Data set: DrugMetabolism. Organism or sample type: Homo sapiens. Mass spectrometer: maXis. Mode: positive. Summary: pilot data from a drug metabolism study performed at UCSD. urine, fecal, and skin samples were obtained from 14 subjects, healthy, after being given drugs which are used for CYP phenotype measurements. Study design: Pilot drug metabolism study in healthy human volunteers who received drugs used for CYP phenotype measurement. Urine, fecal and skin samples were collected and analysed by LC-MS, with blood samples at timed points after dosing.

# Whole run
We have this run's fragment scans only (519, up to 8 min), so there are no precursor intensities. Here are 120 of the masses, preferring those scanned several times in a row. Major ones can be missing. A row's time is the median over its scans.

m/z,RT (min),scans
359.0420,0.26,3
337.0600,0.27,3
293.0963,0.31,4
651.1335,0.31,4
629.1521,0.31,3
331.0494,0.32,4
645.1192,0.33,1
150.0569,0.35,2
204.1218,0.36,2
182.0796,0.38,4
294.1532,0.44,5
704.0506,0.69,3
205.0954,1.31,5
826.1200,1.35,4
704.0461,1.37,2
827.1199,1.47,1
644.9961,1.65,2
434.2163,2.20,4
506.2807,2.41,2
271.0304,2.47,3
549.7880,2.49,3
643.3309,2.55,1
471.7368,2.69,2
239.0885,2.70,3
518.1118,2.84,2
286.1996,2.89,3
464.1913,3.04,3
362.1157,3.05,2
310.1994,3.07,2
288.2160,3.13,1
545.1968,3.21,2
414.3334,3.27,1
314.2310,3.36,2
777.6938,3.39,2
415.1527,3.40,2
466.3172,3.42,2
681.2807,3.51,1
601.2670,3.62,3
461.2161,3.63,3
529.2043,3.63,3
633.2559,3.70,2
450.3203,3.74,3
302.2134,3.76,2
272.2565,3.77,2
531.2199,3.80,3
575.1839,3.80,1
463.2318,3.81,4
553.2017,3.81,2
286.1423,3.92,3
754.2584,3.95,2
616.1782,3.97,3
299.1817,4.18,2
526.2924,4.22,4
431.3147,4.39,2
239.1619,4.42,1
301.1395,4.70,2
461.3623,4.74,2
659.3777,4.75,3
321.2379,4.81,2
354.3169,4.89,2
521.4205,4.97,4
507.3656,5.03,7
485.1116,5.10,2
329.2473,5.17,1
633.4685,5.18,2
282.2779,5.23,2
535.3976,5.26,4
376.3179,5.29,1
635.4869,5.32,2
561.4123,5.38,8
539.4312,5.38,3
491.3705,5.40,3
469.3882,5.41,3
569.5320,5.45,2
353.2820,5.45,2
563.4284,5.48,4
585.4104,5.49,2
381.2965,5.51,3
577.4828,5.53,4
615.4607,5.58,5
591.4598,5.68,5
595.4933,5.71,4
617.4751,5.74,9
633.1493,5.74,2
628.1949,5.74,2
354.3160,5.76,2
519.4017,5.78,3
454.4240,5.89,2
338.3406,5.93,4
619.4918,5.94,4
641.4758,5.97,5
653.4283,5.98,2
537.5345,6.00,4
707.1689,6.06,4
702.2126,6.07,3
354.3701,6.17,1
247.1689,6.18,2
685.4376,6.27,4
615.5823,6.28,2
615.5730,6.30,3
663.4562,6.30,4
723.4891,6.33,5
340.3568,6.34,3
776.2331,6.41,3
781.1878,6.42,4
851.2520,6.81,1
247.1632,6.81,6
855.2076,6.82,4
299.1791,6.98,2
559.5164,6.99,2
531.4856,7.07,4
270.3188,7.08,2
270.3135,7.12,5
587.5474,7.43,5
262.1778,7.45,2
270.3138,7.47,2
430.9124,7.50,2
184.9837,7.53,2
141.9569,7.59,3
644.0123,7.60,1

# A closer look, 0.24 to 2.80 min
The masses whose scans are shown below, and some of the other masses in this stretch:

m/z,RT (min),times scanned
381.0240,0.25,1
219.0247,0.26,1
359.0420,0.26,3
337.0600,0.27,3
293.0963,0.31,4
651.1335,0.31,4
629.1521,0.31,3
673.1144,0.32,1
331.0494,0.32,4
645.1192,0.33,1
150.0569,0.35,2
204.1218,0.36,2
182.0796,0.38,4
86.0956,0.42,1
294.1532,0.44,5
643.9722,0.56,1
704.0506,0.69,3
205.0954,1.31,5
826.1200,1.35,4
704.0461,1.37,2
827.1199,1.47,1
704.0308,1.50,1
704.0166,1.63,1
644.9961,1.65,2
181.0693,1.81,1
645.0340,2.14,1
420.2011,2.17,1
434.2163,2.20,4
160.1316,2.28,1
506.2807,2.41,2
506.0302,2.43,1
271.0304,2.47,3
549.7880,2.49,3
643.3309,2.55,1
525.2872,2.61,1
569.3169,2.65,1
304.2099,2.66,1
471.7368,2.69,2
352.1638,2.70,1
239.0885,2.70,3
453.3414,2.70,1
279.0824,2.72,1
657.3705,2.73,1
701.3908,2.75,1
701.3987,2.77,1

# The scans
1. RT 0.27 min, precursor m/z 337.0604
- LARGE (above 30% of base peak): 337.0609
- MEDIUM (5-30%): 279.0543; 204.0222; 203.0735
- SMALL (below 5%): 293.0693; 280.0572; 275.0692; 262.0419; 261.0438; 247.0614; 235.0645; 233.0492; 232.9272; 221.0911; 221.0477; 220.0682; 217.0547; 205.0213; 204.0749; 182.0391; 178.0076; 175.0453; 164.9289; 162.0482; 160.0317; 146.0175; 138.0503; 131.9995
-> Tentative composition C10H9N8O6+. A better scan would help confirm this.
Fragment ions: 337.0609 = C10H9N8O6+ precursor; 279.0543 = C8H7N8O4+; 178.0076 = C3H4N3O6+

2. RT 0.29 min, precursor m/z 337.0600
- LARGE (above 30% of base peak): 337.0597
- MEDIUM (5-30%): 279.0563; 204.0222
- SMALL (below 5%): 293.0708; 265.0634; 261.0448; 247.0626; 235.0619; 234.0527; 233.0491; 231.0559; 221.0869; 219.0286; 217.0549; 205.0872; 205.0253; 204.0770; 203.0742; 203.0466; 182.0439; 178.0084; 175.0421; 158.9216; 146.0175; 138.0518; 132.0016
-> Tentative composition C10H9N8O6+. A better scan would help confirm this.
Fragment ions: 337.0597 = C10H9N8O6+ precursor; 293.0708 = C9H9N8O4+; 279.0563 = C8H7N8O4+; 261.0448 = C8H5N8O3+

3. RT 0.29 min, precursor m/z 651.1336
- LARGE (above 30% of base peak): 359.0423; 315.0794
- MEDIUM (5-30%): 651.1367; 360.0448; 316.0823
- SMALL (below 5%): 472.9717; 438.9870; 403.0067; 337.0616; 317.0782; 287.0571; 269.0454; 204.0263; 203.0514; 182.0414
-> Formula candidates: C30H28NaO15+, score 0.09.

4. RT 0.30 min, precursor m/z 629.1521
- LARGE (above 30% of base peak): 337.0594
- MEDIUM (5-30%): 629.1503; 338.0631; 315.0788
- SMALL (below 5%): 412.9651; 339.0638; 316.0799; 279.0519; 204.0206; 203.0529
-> Formula candidates: C30H29O15+, score 0.27.

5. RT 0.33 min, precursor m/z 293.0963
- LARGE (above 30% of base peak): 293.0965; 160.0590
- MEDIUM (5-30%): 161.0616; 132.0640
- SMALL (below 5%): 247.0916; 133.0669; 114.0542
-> [M+H]+ of C10H16N2O8, probably EDTA, O=C(O)CN(CCN(CC(=O)O)CC(=O)O)CC(=O)O. Likely class: Carboxylic acids and derivatives.
Fragment ions: 293.0965 = C10H17N2O8+ precursor; 160.0590 = C6H10NO4+; 132.0640 = C5H10NO3+
Ranked candidates for C10H16N2O8 [M+H]+: 80% EDTA, O=C(O)CN(CCN(CC(=O)O)CC(=O)O)CC(=O)O; 20% something else

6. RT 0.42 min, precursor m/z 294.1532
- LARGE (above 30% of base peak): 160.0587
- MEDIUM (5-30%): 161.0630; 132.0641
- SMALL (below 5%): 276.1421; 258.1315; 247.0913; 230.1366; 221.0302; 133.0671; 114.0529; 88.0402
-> Likely formula C12H23NO7 ([M+H]+, ion C12H24NO7+). Likely class: Carboxylic acids and derivatives.
Fragment ions: 276.1421 = C12H22NO6+; 160.0587 = C6H10NO4+; 132.0641 = C5H10NO3+

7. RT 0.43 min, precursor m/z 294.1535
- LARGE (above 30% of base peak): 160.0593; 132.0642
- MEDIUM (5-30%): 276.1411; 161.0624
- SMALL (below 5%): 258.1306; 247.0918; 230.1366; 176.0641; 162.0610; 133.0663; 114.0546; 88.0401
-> Likely formula C12H23NO7 ([M+H]+, ion C12H24NO7+). Likely class: Carboxylic acids and derivatives.
Fragment ions: 276.1411 = C12H22NO6+; 160.0593 = C6H10NO4+; 132.0642 = C5H10NO3+

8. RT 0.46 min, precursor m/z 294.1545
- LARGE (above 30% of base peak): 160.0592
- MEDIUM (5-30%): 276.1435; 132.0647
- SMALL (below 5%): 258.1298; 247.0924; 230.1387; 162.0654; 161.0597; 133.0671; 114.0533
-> Likely formula C12H23NO7 ([M+H]+, ion C12H24NO7+). Likely class: Carboxylic acids and derivatives.
Fragment ions: 276.1435 = C12H22NO6+; 160.0592 = C6H10NO4+; 132.0647 = C5H10NO3+

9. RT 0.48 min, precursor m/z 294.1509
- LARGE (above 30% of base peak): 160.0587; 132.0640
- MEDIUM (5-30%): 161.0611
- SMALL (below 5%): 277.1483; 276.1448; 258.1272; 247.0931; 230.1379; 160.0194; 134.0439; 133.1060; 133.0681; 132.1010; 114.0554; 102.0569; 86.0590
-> Likely formula C12H23NO7 ([M+H]+, ion C12H24NO7+). Likely class: Carboxylic acids and derivatives.
Fragment ions: 160.0587 = C6H10NO4+; 132.0640 = C5H10NO3+

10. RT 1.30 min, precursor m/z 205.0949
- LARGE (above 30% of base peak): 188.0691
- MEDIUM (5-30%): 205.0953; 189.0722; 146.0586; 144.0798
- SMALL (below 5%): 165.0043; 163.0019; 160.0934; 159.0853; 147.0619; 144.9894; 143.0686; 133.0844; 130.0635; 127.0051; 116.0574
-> [M+H]+ of C11H12N2O2, probably Tryptophan, NC(Cc1c[nH]c2ccccc12)C(=O)O. Likely class: Indoles and derivatives.
Fragment ions: 205.0953 = C11H13N2O2+ precursor; 188.0691 = C11H10NO2+; 146.0586 = C9H8NO+; 144.0798 = C10H10N+
Ranked candidates for C11H12N2O2 [M+H]+: 83% Tryptophan, NC(Cc1c[nH]c2ccccc12)C(=O)O; 17% something else

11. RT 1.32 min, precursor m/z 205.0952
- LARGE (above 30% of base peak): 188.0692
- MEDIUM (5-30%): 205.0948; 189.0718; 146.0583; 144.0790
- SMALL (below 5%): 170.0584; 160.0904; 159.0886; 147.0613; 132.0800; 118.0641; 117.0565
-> [M+H]+ of C11H12N2O2, probably Tryptophan, NC(Cc1c[nH]c2ccccc12)C(=O)O. Likely class: Indoles and derivatives.
Fragment ions: 205.0948 = C11H13N2O2+ precursor; 188.0692 = C11H10NO2+; 146.0583 = C9H8NO+; 144.0790 = C10H10N+
Ranked candidates for C11H12N2O2 [M+H]+: 84% Tryptophan, NC(Cc1c[nH]c2ccccc12)C(=O)O; 16% something else

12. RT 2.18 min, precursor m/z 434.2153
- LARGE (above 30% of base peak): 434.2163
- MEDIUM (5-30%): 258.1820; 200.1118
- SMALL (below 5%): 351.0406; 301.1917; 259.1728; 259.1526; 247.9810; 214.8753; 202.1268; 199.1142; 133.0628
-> Tentative composition C23H32NO7+.

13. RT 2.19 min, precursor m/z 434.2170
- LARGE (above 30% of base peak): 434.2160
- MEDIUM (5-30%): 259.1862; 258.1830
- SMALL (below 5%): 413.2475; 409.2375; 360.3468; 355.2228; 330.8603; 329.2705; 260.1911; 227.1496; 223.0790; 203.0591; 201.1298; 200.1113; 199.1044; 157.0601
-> Tentative composition C23H32NO7+. A better scan would help confirm this.
Fragment ions: 434.2160 = C23H32NO7+ precursor; 258.1830 = C17H24NO+; 223.0790 = C8H15O7+
Ranked candidates for C23H31NO7 [M+H]+: 24% dextrorphan O-glucuronide, CN1CCC23CCCCC2C1Cc1ccc(OC2OC(C(=O)O)C(O)C(O)C2O)cc13; 3% CN1CCC23CCC1CC2CCc1ccc(OC2OC(C(=O)O)C(O)C(O)C2O)cc13; 73% something else

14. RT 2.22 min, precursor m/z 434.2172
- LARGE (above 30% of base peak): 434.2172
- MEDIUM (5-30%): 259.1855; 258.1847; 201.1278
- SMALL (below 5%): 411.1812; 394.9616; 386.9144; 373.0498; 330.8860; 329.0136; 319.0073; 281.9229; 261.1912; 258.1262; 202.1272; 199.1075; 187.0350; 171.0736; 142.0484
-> Tentative composition C23H32NO7+. A better scan would help confirm this.
Fragment ions: 434.2172 = C23H32NO7+ precursor; 258.1847 = C17H24NO+; 201.1278 = C14H17O+; 142.0484 = C6H8NO3+
Ranked candidates for C23H31NO7 [M+H]+: 24% dextrorphan O-glucuronide, CN1CCC23CCCCC2C1Cc1ccc(OC2OC(C(=O)O)C(O)C(O)C2O)cc13; 3% CN1CCC23CCC1CC2CCc1ccc(OC2OC(C(=O)O)C(O)C(O)C2O)cc13; 73% something else

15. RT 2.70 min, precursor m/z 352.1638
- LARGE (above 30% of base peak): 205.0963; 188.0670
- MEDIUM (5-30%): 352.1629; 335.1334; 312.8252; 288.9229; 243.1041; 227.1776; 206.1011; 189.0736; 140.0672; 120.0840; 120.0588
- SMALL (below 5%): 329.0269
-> [M+H]+ of C20H21N3O3; a weak lead is H-phe-trp-oh, NC(Cc1ccccc1)C(=O)NC(Cc1c[nH]c2ccccc12)C(=O)O or something close to it.
Fragment ions: 352.1629 = C20H22N3O3+ precursor; 205.0963 = C11H13N2O2+
Ranked candidates for C20H21N3O3 [M+H]+: 36% H-phe-trp-oh, NC(Cc1ccccc1)C(=O)NC(Cc1c[nH]c2ccccc12)C(=O)O; 64% something else

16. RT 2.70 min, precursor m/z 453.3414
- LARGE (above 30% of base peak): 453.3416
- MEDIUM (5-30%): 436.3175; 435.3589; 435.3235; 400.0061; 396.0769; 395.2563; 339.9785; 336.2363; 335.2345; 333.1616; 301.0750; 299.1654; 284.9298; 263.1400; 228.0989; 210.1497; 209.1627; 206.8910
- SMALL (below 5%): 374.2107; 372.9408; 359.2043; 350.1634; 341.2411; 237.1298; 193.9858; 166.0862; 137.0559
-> Composition C24H45N4O4+; not identified further. A better scan would help confirm this.

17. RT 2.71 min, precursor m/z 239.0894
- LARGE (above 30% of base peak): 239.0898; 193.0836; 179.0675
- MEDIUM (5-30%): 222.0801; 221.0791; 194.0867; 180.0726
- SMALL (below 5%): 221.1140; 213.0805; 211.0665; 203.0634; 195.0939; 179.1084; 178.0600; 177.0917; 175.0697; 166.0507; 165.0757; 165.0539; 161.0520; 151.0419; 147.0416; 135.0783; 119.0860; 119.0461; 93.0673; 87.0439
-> Likely formula C12H14O5 ([M+H]+, ion C12H15O5+). A better scan would help confirm this.
Fragment ions: 239.0898 = C12H15O5+ precursor; 221.0791 = C12H13O4+; 193.0836 = C11H13O3+; 179.0675 = C10H11O3+
Ranked candidates for C12H14O5 [M+H]+: 19% 3-carboxy-4-methyl-5-propylene-2-furanpropanoic acid, CC=Cc1oc(CCC(=O)O)c(C(=O)O)c1C; 4% 3,4-dimethyl-5-carboxyethyl-2-furanacrylic acid, Cc1c(C=CC(=O)O)oc(CCC(=O)O)c1C; 77% something else

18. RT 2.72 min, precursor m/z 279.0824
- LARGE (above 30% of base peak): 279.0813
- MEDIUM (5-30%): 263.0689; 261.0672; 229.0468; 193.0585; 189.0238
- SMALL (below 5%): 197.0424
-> Tentative composition C12H16NaO6+. A better scan would help confirm this.

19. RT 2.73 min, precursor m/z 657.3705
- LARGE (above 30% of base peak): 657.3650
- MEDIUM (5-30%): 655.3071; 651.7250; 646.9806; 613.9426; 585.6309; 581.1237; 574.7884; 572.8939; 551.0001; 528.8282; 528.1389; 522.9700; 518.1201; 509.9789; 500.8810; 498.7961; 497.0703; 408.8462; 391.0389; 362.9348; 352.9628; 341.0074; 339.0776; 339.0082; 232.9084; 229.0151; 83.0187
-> Tentative composition C28H58NaO15+. Another ion of the same compound would help confirm this.

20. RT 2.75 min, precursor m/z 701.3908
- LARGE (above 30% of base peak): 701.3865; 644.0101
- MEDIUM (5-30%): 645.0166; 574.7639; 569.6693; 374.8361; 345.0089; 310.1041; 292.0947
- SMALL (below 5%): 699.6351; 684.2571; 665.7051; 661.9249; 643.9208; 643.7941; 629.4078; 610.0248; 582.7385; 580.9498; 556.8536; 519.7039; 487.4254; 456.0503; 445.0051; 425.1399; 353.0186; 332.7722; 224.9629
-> Tentative composition C30H62NaO16+. Another ion of the same compound would help confirm this. Much of the strong signal is not assigned to this ion.

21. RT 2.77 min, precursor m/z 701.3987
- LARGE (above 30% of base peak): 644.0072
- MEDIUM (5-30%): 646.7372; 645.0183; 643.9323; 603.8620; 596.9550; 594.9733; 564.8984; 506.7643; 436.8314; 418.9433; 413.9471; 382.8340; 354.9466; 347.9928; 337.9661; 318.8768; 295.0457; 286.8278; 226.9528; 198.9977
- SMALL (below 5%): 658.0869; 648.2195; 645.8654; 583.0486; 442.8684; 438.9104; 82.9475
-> Tentative composition C30H62NaO16+. Another ion of the same compound would help confirm this. Much of the strong signal is not assigned to this ion.

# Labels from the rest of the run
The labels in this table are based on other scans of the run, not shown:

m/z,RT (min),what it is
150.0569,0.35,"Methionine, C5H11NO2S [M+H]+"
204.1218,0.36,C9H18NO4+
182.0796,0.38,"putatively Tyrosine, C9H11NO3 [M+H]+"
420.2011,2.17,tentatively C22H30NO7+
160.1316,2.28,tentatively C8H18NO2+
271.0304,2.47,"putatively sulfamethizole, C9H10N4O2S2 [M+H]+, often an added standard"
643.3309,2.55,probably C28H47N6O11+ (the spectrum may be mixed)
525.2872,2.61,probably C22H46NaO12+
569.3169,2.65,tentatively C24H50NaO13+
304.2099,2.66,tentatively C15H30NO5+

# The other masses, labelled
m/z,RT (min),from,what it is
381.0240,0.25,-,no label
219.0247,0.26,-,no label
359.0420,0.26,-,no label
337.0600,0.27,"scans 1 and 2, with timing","tentatively C10H9N8O6+, though it may just be [M+2Na-H]+ of the molecule that gives 293.0963 (likely EDTA), usually a lab contaminant"
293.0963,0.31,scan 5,"likely EDTA, C10H16N2O8 [M+H]+, usually a lab contaminant"
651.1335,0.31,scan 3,no label
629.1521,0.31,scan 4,no label
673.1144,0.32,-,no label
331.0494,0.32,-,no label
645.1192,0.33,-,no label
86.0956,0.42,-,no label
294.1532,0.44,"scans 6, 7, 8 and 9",probably C12H23NO7 [M+H]+
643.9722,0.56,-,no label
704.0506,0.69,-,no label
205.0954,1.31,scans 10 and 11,"likely Tryptophan, C11H12N2O2 [M+H]+"
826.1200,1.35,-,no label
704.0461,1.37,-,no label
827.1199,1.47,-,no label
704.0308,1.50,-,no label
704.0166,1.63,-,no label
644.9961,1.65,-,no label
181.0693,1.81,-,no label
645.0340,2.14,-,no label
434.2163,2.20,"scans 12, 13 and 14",tentatively C23H32NO7+
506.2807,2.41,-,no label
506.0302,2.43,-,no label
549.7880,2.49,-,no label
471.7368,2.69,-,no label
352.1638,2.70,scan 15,"tentatively H-phe-trp-oh or an isomer, C20H21N3O3 [M+H]+"
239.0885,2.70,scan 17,probably C12H14O5 [M+H]+
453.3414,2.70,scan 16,probably C24H45N4O4+
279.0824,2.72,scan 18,tentatively C12H16NaO6+
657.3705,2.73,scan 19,tentatively C28H58NaO15+
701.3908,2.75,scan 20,tentatively C30H62NaO16+ (the spectrum may be mixed)
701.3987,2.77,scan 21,tentatively C30H62NaO16+ (the spectrum may be mixed)